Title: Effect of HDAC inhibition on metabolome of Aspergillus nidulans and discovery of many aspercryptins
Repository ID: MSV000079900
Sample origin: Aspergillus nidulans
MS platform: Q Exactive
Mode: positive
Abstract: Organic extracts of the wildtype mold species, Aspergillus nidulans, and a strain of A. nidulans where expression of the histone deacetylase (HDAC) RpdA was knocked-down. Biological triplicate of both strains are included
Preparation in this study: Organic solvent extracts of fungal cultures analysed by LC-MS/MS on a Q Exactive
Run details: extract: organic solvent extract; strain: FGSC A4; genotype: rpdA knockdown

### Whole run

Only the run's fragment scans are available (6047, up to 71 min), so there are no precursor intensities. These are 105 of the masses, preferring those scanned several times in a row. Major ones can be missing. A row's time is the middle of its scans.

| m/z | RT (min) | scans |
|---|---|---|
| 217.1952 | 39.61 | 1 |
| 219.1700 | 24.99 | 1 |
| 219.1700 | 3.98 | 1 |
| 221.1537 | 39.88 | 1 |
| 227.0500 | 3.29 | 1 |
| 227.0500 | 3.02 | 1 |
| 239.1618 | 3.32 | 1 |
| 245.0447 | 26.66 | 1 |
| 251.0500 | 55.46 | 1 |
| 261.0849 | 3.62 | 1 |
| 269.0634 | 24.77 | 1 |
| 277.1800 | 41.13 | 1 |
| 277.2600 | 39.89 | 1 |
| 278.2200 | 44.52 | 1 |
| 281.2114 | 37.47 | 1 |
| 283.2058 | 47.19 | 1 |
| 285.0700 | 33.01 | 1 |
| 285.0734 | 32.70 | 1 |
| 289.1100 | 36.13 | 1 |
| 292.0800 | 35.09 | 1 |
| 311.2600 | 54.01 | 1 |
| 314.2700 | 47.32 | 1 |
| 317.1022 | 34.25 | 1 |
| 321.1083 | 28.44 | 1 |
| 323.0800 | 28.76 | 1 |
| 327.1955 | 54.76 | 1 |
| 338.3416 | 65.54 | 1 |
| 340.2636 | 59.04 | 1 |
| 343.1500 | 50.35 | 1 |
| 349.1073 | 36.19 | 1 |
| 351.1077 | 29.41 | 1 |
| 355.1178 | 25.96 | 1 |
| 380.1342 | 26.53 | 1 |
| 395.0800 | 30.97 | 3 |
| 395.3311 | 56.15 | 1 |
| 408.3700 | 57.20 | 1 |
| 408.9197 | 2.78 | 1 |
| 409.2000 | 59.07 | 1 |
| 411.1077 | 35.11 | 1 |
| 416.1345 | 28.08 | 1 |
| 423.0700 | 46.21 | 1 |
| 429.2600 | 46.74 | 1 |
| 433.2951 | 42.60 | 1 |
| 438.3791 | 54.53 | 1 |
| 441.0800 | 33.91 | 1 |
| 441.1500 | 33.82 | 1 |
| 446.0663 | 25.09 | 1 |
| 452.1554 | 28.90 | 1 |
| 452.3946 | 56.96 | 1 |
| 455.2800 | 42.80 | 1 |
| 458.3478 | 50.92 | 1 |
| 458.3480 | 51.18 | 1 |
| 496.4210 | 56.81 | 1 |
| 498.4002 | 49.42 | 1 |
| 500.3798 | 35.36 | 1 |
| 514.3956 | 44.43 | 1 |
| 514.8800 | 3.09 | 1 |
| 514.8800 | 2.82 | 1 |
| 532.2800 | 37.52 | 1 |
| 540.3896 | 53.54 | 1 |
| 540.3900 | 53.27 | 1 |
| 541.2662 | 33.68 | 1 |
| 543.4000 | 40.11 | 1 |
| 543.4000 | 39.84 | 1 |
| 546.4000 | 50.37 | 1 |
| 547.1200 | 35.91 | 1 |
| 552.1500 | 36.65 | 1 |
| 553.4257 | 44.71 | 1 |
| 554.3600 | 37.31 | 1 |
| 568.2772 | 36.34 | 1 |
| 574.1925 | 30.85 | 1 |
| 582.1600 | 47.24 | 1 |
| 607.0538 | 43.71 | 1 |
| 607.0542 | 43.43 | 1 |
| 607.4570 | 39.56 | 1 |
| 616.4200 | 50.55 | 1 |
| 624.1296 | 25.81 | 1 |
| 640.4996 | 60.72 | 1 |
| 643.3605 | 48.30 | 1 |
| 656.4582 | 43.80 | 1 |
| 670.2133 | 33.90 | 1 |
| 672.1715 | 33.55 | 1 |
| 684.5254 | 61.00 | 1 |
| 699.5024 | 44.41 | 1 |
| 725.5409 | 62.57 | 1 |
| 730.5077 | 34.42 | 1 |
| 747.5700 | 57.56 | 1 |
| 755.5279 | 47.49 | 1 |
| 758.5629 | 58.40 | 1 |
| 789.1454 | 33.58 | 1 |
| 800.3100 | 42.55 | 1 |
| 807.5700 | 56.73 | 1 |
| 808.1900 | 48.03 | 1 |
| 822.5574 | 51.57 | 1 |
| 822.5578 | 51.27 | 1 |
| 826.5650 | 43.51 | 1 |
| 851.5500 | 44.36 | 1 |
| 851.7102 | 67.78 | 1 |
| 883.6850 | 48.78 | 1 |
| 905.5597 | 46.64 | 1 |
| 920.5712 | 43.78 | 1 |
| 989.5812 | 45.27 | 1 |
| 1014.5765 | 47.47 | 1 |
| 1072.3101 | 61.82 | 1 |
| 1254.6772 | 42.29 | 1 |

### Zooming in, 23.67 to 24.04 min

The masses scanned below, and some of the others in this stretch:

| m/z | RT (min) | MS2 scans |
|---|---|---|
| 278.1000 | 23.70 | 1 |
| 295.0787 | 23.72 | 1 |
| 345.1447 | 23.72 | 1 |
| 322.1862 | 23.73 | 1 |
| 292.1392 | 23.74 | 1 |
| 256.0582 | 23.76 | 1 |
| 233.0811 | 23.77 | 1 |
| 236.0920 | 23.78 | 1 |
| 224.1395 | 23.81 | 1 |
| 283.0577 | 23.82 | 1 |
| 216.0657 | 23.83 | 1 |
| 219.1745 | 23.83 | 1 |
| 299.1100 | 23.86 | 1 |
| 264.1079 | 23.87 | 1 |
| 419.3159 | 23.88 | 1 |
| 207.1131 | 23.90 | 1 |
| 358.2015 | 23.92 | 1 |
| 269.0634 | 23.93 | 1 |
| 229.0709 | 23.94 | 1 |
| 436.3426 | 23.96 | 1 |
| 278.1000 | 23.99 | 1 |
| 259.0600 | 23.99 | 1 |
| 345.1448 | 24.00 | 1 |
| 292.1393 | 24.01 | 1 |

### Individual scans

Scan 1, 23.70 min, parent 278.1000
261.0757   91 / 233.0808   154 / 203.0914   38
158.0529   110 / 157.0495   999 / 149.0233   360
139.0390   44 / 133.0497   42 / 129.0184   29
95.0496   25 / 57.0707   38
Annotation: Ranked ion formulas (unconfirmed): C12H17NNaO5+ 0.29. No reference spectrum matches.

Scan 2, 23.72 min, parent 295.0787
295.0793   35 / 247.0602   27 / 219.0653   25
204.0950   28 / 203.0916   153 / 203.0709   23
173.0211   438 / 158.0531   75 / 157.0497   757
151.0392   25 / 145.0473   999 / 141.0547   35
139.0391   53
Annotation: 2,3,4-trihydroxybutyl 2,4-dihydroxy-6-methylbenzoate, Cc1cc(O)cc(O)c1C(=O)OCC(O)C(O)CO or a close isomer (C12H16O7, [M+Na]+). Class: Benzene and substituted derivatives.
Peaks:
  m/z 139.0391 C7H7O3+
  m/z 145.0473 C4H10NaO4+
  m/z 157.0497 C7H9O4+
  m/z 173.0211 C8H6NaO3+
  m/z 203.0916 C9H15O5+ loss of C3HNaO2
  m/z 295.0793 precursor
Ranked candidates for C12H16O7 [M+Na]+:
  2,3,4-trihydroxybutyl 2,4-dihydroxy-6-methylbenzoate, Cc1cc(O)cc(O)c1C(=O)OCC(O)C(O)CO, p=0.39
  Roccellatol, Cc1cc(O)c(C(=O)OCC(O)C(O)CO)c(O)c1, p=0.09
  other, p=0.52

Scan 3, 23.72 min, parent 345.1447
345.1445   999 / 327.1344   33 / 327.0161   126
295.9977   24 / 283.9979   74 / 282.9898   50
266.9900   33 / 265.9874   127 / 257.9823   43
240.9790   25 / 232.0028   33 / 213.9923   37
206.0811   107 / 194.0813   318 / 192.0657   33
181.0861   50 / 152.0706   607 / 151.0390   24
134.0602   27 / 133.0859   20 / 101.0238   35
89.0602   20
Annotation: Ion formula C18H21N2O5+; adduct and structure open.
Peaks:
  m/z 101.0238 C4H5O3+
  m/z 134.0602 C8H8NO+
  m/z 152.0706 C8H10NO2+
  m/z 181.0861 C10H13O3+
  m/z 192.0657 C10H10NO3+
  m/z 194.0813 C10H12NO3+
  m/z 206.0811 C11H12NO3+
  m/z 327.1344 C18H19N2O4+ loss of H2O
  m/z 345.1445 precursor

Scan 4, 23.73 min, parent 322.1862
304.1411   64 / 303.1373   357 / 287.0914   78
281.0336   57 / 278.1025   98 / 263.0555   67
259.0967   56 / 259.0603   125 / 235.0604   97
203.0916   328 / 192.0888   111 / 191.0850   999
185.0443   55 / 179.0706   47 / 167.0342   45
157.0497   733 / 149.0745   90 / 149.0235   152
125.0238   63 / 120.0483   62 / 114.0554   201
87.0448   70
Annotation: Ion formula C14H28NO7+; adduct and structure open. Much of the strong signal is not assigned to this ion.

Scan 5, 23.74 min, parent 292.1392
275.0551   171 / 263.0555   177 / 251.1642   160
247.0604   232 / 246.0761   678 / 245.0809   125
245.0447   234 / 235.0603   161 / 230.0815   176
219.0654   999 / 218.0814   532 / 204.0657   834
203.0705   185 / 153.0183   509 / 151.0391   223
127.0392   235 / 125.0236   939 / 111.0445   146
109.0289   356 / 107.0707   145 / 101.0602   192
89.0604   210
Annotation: Ion formula probably C12H22NO7+.
Peaks:
  m/z 89.0604 C4H9O2+
  m/z 101.0602 C5H9O2+
  m/z 107.0707 C4H11O3+
  m/z 109.0289 C6H5O2+
  m/z 111.0445 C6H7O2+
  m/z 125.0236 C6H5O3+
  m/z 127.0392 C6H7O3+
  m/z 151.0391 C8H7O3+
  m/z 153.0183 C7H5O4+
  m/z 203.0705 C12H11O3+
  m/z 204.0657 C11H10NO3+

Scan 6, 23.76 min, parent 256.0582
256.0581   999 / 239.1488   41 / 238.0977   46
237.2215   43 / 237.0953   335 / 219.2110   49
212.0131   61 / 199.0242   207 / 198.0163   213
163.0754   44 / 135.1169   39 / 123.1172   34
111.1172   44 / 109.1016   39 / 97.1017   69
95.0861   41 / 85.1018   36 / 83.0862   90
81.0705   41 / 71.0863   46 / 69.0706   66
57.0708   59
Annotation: Fragments with one fitting formula: 81.0705 C6H9+, 71.0863 C5H11+, 69.0706 C5H9+. Formula: undetermined. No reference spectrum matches.

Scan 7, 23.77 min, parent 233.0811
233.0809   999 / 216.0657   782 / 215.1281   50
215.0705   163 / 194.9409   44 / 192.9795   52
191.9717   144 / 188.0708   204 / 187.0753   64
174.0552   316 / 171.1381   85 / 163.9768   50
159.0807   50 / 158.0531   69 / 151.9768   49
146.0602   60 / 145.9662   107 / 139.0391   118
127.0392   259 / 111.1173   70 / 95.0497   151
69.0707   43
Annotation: Ion formula C13H13O4+; adduct and structure open.

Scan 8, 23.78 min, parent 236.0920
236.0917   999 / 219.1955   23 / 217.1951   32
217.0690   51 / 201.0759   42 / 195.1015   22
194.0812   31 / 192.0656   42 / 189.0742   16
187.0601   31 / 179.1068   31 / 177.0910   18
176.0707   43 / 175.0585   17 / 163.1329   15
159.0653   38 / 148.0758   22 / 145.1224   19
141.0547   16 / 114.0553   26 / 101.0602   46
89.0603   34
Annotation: Precursor loses C2H2O to 194.0812, C2H4O2 to 176.0707. Fragments with one fitting formula: 141.0547 C7H9O3+, 114.0553 C5H8NO2+, 101.0602 C5H9O2+, 89.0603 C4H9O2+. Possible markers: 89.0603 (polyethylene glycol unit). Formula: undetermined. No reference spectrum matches.

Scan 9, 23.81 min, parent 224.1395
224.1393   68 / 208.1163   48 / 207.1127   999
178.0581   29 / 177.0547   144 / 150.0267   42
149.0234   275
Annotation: Ion formula probably C11H18N3O2+. This spectrum alone may not be enough to confirm it.
Peaks:
  m/z 207.1127 C11H15N2O2+ loss of NH3
  m/z 224.1393 precursor

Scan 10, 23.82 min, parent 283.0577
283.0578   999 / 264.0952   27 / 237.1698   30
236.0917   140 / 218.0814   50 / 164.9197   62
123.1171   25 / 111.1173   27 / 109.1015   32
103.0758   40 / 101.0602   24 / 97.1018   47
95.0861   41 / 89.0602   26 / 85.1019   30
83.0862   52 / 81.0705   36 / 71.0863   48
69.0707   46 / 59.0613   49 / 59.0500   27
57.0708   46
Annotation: Fragments with one fitting formula: 103.0758 C5H11O2+, 101.0602 C5H9O2+, 97.1018 C7H13+, 95.0861 C7H11+, 89.0602 C4H9O2+, 85.1019 C6H13+, 83.0862 C6H11+, 81.0705 C6H9+, 71.0863 C5H11+. Possible markers: 89.0602 (polyethylene glycol unit). Formula: undetermined. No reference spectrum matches.

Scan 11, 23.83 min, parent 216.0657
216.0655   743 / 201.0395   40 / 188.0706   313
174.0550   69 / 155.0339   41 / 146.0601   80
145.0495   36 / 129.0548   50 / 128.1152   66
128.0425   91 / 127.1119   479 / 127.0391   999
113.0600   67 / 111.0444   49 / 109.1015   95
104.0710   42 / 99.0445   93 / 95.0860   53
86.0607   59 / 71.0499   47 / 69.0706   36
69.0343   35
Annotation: Ion C12H10NO3+, likely [M+H]+ of C12H9NO3; structure open.
Peaks:
  m/z 111.0444 C6H7O2+
  m/z 127.0391 C6H7O3+ loss of C6H3N
  m/z 146.0601 C9H8NO+ loss of C3H2O2
  m/z 174.0550 C10H8NO2+ loss of C2H2O
  m/z 188.0706 C11H10NO2+ loss of CO
  m/z 216.0655 precursor

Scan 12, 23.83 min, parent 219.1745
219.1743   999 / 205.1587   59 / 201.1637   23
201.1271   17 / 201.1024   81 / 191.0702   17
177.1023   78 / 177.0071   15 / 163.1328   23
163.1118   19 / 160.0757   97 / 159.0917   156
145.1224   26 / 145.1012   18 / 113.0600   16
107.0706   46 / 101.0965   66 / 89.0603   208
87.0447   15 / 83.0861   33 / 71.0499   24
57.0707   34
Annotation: Ion formula probably C15H23O+.

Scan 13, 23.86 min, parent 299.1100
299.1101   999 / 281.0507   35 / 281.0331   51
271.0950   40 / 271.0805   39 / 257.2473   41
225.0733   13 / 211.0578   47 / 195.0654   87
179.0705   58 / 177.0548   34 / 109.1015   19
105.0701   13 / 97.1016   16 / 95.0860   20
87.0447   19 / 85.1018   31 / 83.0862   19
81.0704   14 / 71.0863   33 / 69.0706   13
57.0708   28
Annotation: [M+Na]+ of C12H20O7; probably Triethyl citrate, CCOC(=O)CC(O)(CC(=O)OCC)C(=O)OCC or a near isomer.
Peaks:
  m/z 57.0708 C4H9+
  m/z 69.0706 C5H9+
  m/z 71.0863 C5H11+
  m/z 81.0704 C6H9+
  m/z 83.0862 C6H11+
  m/z 85.1018 C6H13+
  m/z 87.0447 C4H7O2+
  m/z 95.0860 C7H11+
  m/z 97.1016 C7H13+
  m/z 105.0701 C8H9+
  m/z 109.1015 C8H13+
  m/z 177.0548 C10H9O3+
  m/z 179.0705 C10H11O3+
  m/z 195.0654 C10H11O4+
  m/z 211.0578 C8H12NaO5+ loss of C4H8O2
  m/z 225.0733 C9H14NaO5+ loss of C3H6O2
  m/z 271.0805 C10H16NaO7+ loss of C2H4
  m/z 299.1101 precursor
Ranked candidates for C12H20O7 [M+Na]+:
  Triethyl citrate, CCOC(=O)CC(O)(CC(=O)OCC)C(=O)OCC, p=0.35
  other, p=0.65

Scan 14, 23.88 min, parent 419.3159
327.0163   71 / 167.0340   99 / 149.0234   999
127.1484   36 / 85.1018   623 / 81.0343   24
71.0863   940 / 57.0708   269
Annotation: Ion C26H43O4+, likely [M+H]+ of C26H42O4; structure open. Class: Benzene and substituted derivatives.
Peaks:
  m/z 57.0708 C4H9+
  m/z 71.0863 C5H11+
  m/z 85.1018 C6H13+
  m/z 149.0234 C8H5O3+
  m/z 167.0340 C8H7O4+

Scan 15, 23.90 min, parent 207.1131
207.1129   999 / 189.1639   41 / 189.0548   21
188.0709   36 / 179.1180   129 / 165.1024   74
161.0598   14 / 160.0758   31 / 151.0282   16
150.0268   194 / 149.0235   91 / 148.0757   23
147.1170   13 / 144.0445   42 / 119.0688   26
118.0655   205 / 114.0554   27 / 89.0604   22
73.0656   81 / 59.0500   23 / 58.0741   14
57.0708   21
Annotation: Ion formula probably C11H15N2O2+.
Peaks:
  m/z 57.0708 C4H9+
  m/z 59.0500 C3H7O+
  m/z 73.0656 C4H9O+
  m/z 114.0554 C5H8NO2+ loss of C6H7N
  m/z 118.0655 C8H8N+ loss of C3H7NO2
  m/z 144.0445 C9H6NO+
  m/z 148.0757 C9H10NO+ loss of C2H5NO
  m/z 160.0758 C10H10NO+ loss of CH5NO
  m/z 161.0598 C10H9O2+ loss of CH6N2
  m/z 165.1024 C9H13N2O+ loss of C2H2O
  m/z 179.1180 C10H15N2O+ loss of CO
  m/z 207.1129 precursor

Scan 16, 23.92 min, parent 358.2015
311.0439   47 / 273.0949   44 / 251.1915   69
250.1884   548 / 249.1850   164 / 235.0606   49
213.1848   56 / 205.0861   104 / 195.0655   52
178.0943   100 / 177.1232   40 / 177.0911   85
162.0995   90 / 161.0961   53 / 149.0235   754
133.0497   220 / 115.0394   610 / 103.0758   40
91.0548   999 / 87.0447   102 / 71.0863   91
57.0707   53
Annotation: Ion C21H28NO4+, likely [M+NH4]+ of C21H24O4; structure open.
Peaks:
  m/z 57.0707 C4H9+
  m/z 71.0863 C5H11+
  m/z 87.0447 C4H7O2+
  m/z 91.0548 C7H7+
  m/z 103.0758 C5H11O2+
  m/z 115.0394 C5H7O3+
  m/z 133.0497 C5H9O4+
  m/z 149.0235 C8H5O3+
  m/z 161.0961 C11H13O+
  m/z 177.0911 C11H13O2+
  m/z 195.0655 C10H11O4+
  m/z 205.0861 C12H13O3+
  m/z 249.1850 C16H25O2+

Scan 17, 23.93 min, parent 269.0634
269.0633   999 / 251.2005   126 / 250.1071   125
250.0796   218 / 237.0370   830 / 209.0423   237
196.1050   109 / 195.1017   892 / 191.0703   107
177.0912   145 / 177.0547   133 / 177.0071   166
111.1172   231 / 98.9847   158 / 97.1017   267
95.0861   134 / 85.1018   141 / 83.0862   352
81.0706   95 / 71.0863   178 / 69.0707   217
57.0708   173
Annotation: Ion C10H14NaO7+, likely [M+Na]+ of C10H14O7; structure open. Another ion of the same compound would help confirm this.
Peaks:
  m/z 57.0708 C4H9+
  m/z 69.0707 C5H9+
  m/z 71.0863 C5H11+
  m/z 81.0706 C6H9+
  m/z 83.0862 C6H11+
  m/z 85.1018 C6H13+
  m/z 95.0861 C7H11+
  m/z 97.1017 C7H13+
  m/z 177.0547 C10H9O3+
  m/z 209.0423 C8H10NaO5+ loss of C2H4O2
  m/z 237.0370 C9H10NaO6+ loss of CH4O
  m/z 269.0633 precursor

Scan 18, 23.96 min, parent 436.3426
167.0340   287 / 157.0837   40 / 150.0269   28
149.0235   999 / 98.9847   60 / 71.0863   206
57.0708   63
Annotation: Ion C26H46NO4+, likely [M+NH4]+ of C26H42O4; structure open. Class: Benzene and substituted derivatives.
Peaks:
  m/z 57.0708 C4H9+
  m/z 71.0863 C5H11+
  m/z 149.0235 C8H5O3+
  m/z 167.0340 C8H7O4+
Ranked candidates for C26H42O4 [M+NH4]+:
  Dinonyl phthalate, CCCCCCCCCOC(=O)c1ccccc1C(=O)OCCCCCCCCC, p=0.11
  Octyl decyl phthalate, CCCCCCCCCCOC(=O)c1ccccc1C(=O)OCCCCCCCC, p=0.05
  1-O-heptyl 2-O-undecyl benzene-1,2-dicarboxylate, CCCCCCCCCCCOC(=O)c1ccccc1C(=O)OCCCCCCC, p=0.04
  bis(2-ethylheptyl) benzene-1,2-dicarboxylate, CCCCCC(CC)COC(=O)c1ccccc1C(=O)OCC(CC)CCCCC, p=0.03
  other, p=0.77

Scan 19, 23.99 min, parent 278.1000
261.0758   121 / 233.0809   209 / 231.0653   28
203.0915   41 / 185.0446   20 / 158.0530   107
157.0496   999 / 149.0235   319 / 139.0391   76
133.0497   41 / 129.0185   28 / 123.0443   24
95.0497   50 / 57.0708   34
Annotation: Fragments with one fitting formula: 139.0391 C7H7O3+, 95.0497 C6H7O+. Ranked ion formulas (unconfirmed): C12H17NNaO5+ 0.17. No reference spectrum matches.

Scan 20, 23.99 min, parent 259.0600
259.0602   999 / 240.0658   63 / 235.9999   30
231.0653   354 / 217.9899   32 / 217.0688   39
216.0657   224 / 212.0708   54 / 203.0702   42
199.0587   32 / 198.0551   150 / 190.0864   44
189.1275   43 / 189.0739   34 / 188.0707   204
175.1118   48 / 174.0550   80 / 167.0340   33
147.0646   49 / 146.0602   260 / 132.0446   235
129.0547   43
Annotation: Probably not a sample metabolite as such: calcium adduct ion, CaC8H15N2O5+.

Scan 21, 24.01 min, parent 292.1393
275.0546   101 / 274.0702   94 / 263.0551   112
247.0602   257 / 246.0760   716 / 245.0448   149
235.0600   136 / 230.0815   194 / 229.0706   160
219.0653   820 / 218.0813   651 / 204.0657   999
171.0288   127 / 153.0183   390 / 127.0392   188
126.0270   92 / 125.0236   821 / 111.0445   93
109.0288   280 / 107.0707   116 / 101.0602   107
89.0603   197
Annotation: Ion formula probably C12H22NO7+.

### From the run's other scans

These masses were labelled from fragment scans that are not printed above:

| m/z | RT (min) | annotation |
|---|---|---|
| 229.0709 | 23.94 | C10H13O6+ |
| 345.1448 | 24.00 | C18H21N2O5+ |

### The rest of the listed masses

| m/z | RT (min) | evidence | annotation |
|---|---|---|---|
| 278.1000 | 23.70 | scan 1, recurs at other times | not assigned (perhaps background, or a peak's tail) |
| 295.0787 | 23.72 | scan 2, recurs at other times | 2,3,4-trihydroxybutyl 2,4-dihydroxy-6-methylbenzoate or an isomer, C12H16O7 [M+Na]+ (perhaps background, or a peak's tail) |
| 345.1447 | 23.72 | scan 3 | C18H21N2O5+ |
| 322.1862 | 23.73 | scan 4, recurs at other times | probably C14H28NO7+ (the spectrum may be mixed) (perhaps background, or a peak's tail) |
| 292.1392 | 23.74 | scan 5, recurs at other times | tentatively C12H22NO7+ (perhaps background, or a peak's tail) |
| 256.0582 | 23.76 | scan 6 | not assigned |
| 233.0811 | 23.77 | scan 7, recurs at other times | probably C13H13O4+ (perhaps background, or a peak's tail) |
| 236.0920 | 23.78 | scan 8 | not assigned |
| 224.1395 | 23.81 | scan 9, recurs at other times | tentatively C11H18N3O2+ (perhaps background, or a peak's tail) |
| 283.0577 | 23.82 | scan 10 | not assigned |
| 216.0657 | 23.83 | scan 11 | probably C12H9NO3 [M+H]+ |
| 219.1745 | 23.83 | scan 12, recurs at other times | tentatively C15H23O+ (perhaps background, or a peak's tail) |
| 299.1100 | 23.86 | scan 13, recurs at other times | likely Triethyl citrate or an isomer, C12H20O7 [M+Na]+, usually a lab contaminant (perhaps background, or a peak's tail) |
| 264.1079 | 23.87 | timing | probably [M+NH4]+ of the molecule that gives 269.0634 (C10H14O7) |
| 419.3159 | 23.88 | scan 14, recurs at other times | probably C26H42O4 [M+H]+ (perhaps background, or a peak's tail) |
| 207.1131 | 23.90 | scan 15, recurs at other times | tentatively C11H15N2O2+ (perhaps background, or a peak's tail) |
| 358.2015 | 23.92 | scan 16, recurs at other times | probably C21H24O4 [M+NH4]+ (perhaps background, or a peak's tail) |
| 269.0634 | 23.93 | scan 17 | probably C10H14O7 [M+Na]+ |
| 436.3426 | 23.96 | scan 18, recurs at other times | probably C26H42O4 [M+NH4]+ (perhaps background, or a peak's tail) |
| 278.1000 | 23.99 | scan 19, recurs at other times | not assigned (perhaps background, or a peak's tail) |
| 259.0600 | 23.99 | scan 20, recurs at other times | probably a calcium adduct ion (perhaps background, or a peak's tail) |
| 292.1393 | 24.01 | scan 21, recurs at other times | tentatively C12H22NO7+ (perhaps background, or a peak's tail) |

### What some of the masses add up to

- At 23.93 min, 2 masses probably come from one molecule, C10H14O7: 269.0634 [M+Na]+ and 264.1079 [M+NH4]+.